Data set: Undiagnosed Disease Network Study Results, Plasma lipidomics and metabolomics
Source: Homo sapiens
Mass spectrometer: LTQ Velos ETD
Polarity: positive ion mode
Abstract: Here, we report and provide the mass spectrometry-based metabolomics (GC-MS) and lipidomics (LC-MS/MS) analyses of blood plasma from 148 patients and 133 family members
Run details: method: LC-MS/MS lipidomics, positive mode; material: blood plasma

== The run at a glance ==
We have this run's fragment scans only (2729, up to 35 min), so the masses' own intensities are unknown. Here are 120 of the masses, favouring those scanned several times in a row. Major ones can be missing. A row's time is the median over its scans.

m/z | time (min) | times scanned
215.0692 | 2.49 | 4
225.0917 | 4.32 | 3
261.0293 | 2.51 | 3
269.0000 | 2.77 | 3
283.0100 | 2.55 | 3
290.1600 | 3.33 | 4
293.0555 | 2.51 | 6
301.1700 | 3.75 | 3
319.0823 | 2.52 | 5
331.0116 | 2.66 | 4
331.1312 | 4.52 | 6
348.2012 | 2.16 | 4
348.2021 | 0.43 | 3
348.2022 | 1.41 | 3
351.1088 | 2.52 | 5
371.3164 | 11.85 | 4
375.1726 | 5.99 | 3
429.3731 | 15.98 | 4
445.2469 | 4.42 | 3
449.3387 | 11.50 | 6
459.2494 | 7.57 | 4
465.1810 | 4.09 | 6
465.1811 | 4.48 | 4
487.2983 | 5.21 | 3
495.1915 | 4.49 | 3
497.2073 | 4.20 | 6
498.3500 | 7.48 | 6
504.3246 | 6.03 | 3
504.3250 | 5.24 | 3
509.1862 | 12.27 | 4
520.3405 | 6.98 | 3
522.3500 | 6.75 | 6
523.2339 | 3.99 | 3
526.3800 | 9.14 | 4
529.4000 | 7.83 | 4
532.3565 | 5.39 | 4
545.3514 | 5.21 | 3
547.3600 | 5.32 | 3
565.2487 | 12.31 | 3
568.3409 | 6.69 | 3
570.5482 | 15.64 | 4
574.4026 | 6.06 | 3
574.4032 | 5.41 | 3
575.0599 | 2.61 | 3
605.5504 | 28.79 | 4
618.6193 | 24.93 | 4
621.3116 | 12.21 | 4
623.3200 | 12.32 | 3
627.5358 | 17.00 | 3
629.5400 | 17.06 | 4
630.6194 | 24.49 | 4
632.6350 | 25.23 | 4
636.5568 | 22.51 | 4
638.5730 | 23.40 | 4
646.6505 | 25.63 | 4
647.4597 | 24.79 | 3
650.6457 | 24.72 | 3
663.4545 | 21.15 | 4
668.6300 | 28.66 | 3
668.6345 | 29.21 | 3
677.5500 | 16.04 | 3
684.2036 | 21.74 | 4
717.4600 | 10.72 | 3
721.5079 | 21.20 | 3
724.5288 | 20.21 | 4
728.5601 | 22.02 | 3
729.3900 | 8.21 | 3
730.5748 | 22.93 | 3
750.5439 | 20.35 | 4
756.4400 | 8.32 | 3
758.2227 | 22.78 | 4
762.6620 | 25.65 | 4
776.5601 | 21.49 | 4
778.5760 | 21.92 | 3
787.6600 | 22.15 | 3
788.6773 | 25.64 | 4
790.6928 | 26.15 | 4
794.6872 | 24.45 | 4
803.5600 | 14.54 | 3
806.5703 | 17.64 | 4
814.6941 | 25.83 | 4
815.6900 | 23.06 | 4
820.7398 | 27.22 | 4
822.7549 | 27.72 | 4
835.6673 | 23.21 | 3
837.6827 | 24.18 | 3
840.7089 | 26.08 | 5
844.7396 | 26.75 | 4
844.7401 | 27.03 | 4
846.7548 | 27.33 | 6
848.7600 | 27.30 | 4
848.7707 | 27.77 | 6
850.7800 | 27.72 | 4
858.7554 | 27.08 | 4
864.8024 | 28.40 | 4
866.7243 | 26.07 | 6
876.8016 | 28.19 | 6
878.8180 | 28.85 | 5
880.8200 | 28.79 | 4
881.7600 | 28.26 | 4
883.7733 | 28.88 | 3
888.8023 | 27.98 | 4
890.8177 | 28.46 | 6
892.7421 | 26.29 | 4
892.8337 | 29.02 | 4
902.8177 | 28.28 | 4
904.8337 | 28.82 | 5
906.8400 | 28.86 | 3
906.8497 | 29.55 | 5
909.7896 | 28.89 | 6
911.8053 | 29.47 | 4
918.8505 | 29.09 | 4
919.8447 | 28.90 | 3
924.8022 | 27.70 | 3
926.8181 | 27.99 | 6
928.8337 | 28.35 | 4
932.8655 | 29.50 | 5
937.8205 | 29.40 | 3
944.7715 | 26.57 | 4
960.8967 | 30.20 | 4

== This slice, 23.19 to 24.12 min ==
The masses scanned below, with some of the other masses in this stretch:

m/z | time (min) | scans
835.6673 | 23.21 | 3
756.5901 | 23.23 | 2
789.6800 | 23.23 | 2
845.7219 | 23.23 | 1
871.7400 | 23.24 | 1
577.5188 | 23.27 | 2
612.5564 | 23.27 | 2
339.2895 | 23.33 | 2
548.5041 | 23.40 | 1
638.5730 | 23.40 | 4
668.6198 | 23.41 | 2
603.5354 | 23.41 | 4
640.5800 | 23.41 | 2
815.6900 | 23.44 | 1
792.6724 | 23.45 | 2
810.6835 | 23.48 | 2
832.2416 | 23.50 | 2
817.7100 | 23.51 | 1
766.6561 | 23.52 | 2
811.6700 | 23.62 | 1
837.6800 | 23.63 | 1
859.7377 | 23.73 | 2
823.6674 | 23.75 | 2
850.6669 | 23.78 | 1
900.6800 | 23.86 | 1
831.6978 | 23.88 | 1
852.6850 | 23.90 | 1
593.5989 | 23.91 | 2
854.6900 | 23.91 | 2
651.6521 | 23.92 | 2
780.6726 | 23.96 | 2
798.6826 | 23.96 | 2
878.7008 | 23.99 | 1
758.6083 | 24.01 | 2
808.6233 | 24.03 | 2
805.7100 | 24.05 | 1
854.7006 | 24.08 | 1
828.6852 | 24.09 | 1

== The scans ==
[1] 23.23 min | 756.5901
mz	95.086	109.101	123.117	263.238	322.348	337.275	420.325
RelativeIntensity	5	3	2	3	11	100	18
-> Composition C43H83NO7P+; not identified further. Likely class: Glycerophospholipids.
Peak formulas, by exact mass: m/z 95.086 C7H11+; m/z 322.348 C22H44N+; m/z 337.275 C21H37O3+; m/z 420.325 C22H47NO4P+

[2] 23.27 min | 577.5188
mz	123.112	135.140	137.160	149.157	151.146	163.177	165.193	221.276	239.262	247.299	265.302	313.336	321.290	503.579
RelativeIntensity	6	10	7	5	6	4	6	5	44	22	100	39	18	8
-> Composition C37H69O4+; not identified further. A better scan would help confirm this.

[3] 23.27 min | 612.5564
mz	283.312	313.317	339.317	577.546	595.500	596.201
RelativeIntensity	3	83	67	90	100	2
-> Composition C37H74NO5+; not identified further. A better scan would help confirm this. Some main peaks are unassigned, so the spectrum may be mixed.

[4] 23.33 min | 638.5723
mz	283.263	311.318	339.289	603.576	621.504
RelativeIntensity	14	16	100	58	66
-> C39H76NO5+; most likely C39H72O5 as [M+NH4]+. No structure assigned.
Peak formulas, by exact mass: m/z 283.263 C18H35O2+; m/z 339.289 C21H39O3+

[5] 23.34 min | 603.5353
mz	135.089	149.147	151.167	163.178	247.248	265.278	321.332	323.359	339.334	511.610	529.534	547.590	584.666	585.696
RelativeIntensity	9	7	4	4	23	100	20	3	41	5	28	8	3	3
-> Best ion formula, uncertain: C39H71O4+.

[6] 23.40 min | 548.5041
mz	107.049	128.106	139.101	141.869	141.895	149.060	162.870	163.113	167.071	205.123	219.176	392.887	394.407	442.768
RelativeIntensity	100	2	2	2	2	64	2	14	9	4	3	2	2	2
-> Likely Irganox 1076, CCCCCCCCCCCCCCCCCCOC(=O)CCc1cc(C(C)(C)C)c(O)c(C(C)(C)C)c1 or a close isomer (C35H62O3, [M+NH4]+). Likely class: Fatty Acyls.
Peak formulas, by exact mass: m/z 107.049 C7H7O+; m/z 149.060 C9H9O2+; m/z 163.113 C11H15O+; m/z 167.071 C9H11O3+

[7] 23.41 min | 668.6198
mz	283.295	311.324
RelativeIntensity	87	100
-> Best ion formula, uncertain: C41H82NO5+. A better scan would help confirm this. Some main peaks are unassigned, so the spectrum may be mixed.

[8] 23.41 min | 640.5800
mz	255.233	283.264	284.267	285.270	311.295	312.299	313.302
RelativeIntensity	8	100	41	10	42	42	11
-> Best ion formula, uncertain: C39H76NO5+.

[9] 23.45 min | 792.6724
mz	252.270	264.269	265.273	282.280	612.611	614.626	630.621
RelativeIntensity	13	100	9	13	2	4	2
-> Likely the lipid HexCer 42:2;O2 (C48H91NO8, [M+H-H2O]+).
Peak formulas, by exact mass: m/z 252.270 C17H34N+; m/z 264.269 C18H34N+; m/z 282.280 C18H36NO+; m/z 614.626 C42H80NO+

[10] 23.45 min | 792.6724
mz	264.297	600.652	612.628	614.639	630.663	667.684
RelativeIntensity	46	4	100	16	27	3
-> Likely the lipid HexCer 42:2;O2 (C48H91NO8, [M+H-H2O]+). A better scan would help confirm this.
Peak formulas, by exact mass: m/z 612.628 C39H82NO3+

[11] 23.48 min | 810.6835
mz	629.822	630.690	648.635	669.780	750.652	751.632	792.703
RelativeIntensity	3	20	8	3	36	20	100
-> Best ion formula, uncertain: C48H92NO8+. A better scan would help confirm this. Some main peaks are unassigned, so the spectrum may be mixed.

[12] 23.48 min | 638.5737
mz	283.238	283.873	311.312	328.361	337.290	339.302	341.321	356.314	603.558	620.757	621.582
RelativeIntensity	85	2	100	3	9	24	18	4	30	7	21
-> Composition C39H76NO5+; not identified further. A better scan would help confirm this. Some main peaks are unassigned, so the spectrum may be mixed.

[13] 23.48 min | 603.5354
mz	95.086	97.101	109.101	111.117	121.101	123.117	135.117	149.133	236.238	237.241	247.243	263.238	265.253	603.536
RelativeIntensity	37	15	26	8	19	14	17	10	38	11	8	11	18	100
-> Composition C39H71O4+; not identified further.
Peak formulas, by exact mass: m/z 95.086 C7H11+; m/z 97.101 C7H13+; m/z 109.101 C8H13+; m/z 111.117 C8H15+; m/z 121.101 C9H13+; m/z 123.117 C9H15+; m/z 135.117 C10H15+; m/z 149.133 C11H17+; m/z 247.243 C18H31+; m/z 263.238 C18H31O+; m/z 265.253 C18H33O+; m/z 603.536 C39H71O4+ (precursor)

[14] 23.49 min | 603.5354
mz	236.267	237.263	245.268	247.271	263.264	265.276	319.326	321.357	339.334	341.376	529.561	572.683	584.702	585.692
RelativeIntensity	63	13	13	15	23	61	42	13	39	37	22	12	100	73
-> Best ion formula, uncertain: C39H71O4+. Some main peaks are unassigned, so the spectrum may be mixed.

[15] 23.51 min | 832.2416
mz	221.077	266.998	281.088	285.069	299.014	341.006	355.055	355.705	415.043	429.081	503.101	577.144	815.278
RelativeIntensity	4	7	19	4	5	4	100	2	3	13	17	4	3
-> Likely siloxane background ion. A better scan would help confirm this.

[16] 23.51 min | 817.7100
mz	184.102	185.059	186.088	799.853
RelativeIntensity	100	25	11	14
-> A weak lead: SM 42:1;O2, C47H95N2O6P, [M+H]+. The selected precursor is its M+2 isotope peak.

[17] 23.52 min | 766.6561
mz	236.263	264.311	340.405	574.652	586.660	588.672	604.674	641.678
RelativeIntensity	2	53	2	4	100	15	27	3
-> Composition C46H88NO7+; not identified further. A better scan would help confirm this.

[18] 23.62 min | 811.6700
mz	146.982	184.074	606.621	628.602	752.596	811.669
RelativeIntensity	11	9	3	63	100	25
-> Likely the lipid SM 40:0;O2 (C45H93N2O6P, [M+Na]+).
Peak formulas, by exact mass: m/z 146.982 C2H5NaO4P+; m/z 752.596 C42H84NNaO6P+ (loss of C3H9N); m/z 811.669 C45H93N2NaO6P+ (precursor)

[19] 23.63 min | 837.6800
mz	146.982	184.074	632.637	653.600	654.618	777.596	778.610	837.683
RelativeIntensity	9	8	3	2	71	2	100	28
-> Likely the lipid SM 42:1;O2 (C47H95N2O6P, [M+Na]+).
Peak formulas, by exact mass: m/z 146.982 C2H5NaO4P+; m/z 778.610 C44H86NNaO6P+ (loss of C3H9N); m/z 837.683 C47H95N2NaO6P+ (precursor)

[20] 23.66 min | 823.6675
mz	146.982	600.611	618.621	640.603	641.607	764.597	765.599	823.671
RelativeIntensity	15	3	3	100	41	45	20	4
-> C46H93N2NaO6P+; most likely C46H93N2O6P as [M+Na]+. No structure assigned. Likely class: Sphingolipids.
Peak formulas, by exact mass: m/z 146.982 C2H5NaO4P+; m/z 764.597 C43H84NNaO6P+ (loss of C3H9N); m/z 823.671 C46H93N2NaO6P+ (precursor)

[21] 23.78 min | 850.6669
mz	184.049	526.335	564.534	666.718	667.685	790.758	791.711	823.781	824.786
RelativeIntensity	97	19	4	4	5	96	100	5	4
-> Best ion formula, uncertain: C50H93NO7P+. A better scan would help confirm this. Some main peaks are unassigned, so the spectrum may be mixed.

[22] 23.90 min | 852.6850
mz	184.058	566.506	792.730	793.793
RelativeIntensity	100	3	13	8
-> Composition C50H95NO7P+; not identified further. A better scan would help confirm this.

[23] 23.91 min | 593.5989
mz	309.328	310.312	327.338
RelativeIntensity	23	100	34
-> Likely CCCCCCCCCCCCCCCCCC(=O)NCCNC(=O)CCCCCCCCCCCCCCCCC or a close isomer (C38H76N2O2, [M+H]+).
Peak formulas, by exact mass: m/z 309.328 C20H41N2+; m/z 310.312 C20H40NO+; m/z 327.338 C20H43N2O+

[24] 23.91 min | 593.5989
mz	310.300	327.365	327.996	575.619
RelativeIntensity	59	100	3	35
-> Best ion formula, uncertain: C38H77N2O2+. A better scan would help confirm this.
Peak formulas, by exact mass: m/z 327.365 C22H47O+
Possible structures for C38H76N2O2 [M+H]+ (probability): CCCCCCCCCCCCCCCCCC(=O)NCCNC(=O)CCCCCCCCCCCCCCCCC (0.21); something else (0.79)

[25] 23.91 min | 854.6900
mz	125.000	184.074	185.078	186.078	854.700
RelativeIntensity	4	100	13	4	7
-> Likely the lipid PC O-42:4 (C50H94NO7P, [M+H]+). The selected precursor is its M+2 isotope peak.

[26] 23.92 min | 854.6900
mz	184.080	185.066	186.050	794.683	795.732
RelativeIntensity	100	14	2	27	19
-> Best ion formula, uncertain: C50H95NO7P+. The selected precursor is its M+2 isotope peak.

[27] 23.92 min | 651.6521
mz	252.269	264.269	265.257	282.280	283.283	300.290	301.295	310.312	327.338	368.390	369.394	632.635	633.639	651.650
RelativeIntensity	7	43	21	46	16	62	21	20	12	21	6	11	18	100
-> Likely inorganic or metal-containing ion. A better scan would help confirm this.

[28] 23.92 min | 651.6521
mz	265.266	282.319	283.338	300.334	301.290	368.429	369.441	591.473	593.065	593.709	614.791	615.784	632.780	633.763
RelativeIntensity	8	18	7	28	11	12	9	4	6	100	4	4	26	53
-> Likely inorganic or metal-containing ion. A better scan would help confirm this.

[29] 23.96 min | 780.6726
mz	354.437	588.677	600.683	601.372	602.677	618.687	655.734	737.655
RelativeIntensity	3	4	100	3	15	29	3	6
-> Composition C47H90NO7+; not identified further. A better scan would help confirm this.

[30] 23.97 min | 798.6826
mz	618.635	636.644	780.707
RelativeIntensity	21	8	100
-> Composition C47H92NO8+; not identified further. A better scan would help confirm this. Some main peaks are unassigned, so the spectrum may be mixed.

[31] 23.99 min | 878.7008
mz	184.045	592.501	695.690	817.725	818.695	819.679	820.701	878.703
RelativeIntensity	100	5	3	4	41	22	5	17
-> Best ion formula, uncertain: C52H97NO7P+. A better scan would help confirm this.

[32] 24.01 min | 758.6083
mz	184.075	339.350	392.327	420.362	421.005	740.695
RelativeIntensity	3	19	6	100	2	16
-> Best ion formula, uncertain: C43H85NO7P+.
Peak formulas, by exact mass: m/z 420.362 C23H51NO3P+

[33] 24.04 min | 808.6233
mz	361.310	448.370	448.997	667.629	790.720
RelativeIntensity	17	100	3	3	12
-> Composition C47H87NO7P+; not identified further. A better scan would help confirm this.
Peak formulas, by exact mass: m/z 361.310 C24H41O2+

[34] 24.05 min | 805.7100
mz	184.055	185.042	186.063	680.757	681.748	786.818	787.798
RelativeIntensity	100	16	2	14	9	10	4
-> Best ion formula, uncertain: C46H96N2O6P+. The selected precursor is its M+2 isotope peak.

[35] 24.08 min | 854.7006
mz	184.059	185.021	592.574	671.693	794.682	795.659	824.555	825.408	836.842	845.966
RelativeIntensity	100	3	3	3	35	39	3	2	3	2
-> Best ion formula, uncertain: C50H97NO7P+. A better scan would help confirm this.

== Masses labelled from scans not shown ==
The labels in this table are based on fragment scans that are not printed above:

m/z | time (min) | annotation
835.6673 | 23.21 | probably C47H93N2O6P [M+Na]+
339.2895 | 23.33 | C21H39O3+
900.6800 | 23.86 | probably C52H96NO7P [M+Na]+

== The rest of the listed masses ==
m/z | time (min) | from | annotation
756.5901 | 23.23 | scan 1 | C43H83NO7P+
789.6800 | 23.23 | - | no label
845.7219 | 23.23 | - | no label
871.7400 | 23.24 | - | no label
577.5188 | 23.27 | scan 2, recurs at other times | probably C37H69O4+ (perhaps background, or a peak's tail)
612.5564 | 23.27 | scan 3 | probably C37H74NO5+ (the spectrum may be mixed)
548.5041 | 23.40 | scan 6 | likely Irganox 1076 or an isomer, C35H62O3 [M+NH4]+, usually a lab contaminant
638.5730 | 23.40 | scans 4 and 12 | probably C39H72O5 [M+NH4]+
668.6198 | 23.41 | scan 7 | tentatively C41H82NO5+ (the spectrum may be mixed)
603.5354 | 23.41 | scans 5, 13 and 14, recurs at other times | tentatively C39H71O4+ (perhaps background, or a peak's tail)
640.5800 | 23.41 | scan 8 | perhaps an isotope peak of C39H76NO5+
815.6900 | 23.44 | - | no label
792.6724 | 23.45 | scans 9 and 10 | likely HexCer 42:2;O2, C48H91NO8 [M+H-H2O]+
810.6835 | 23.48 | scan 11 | tentatively C48H92NO8+ (the spectrum may be mixed)
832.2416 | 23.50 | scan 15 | probably a siloxane background ion
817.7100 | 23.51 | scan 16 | perhaps an isotope peak of C47H96N2O6P+
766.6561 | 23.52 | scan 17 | probably C46H88NO7+
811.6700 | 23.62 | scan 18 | likely SM 40:0;O2, C45H93N2O6P [M+Na]+
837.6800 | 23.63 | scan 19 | likely SM 42:1;O2, C47H95N2O6P [M+Na]+
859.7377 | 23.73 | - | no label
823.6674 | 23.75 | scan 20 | probably C46H93N2O6P [M+Na]+
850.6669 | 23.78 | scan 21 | tentatively C50H93NO7P+ (the spectrum may be mixed)
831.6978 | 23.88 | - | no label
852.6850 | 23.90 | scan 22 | probably C50H95NO7P+
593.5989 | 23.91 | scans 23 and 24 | likely CCCCCCCCCCCCCCCCCC(=O)NCCNC(=O)CCCCCCCCCCCCCCCCC or an isomer, C38H76N2O2 [M+H]+, usually a lab contaminant
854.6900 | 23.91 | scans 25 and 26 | perhaps an isotope peak of C50H95NO7P+
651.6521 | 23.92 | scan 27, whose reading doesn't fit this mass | no label
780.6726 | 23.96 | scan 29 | probably C47H90NO7+
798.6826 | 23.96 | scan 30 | probably C47H92NO8+ (the spectrum may be mixed)
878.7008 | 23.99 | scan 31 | tentatively C52H97NO7P+
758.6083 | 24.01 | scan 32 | tentatively C43H85NO7P+
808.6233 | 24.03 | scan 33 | probably C47H87NO7P+
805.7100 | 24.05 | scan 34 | perhaps an isotope peak of C46H96N2O6P+
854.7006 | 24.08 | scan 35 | tentatively C50H97NO7P+
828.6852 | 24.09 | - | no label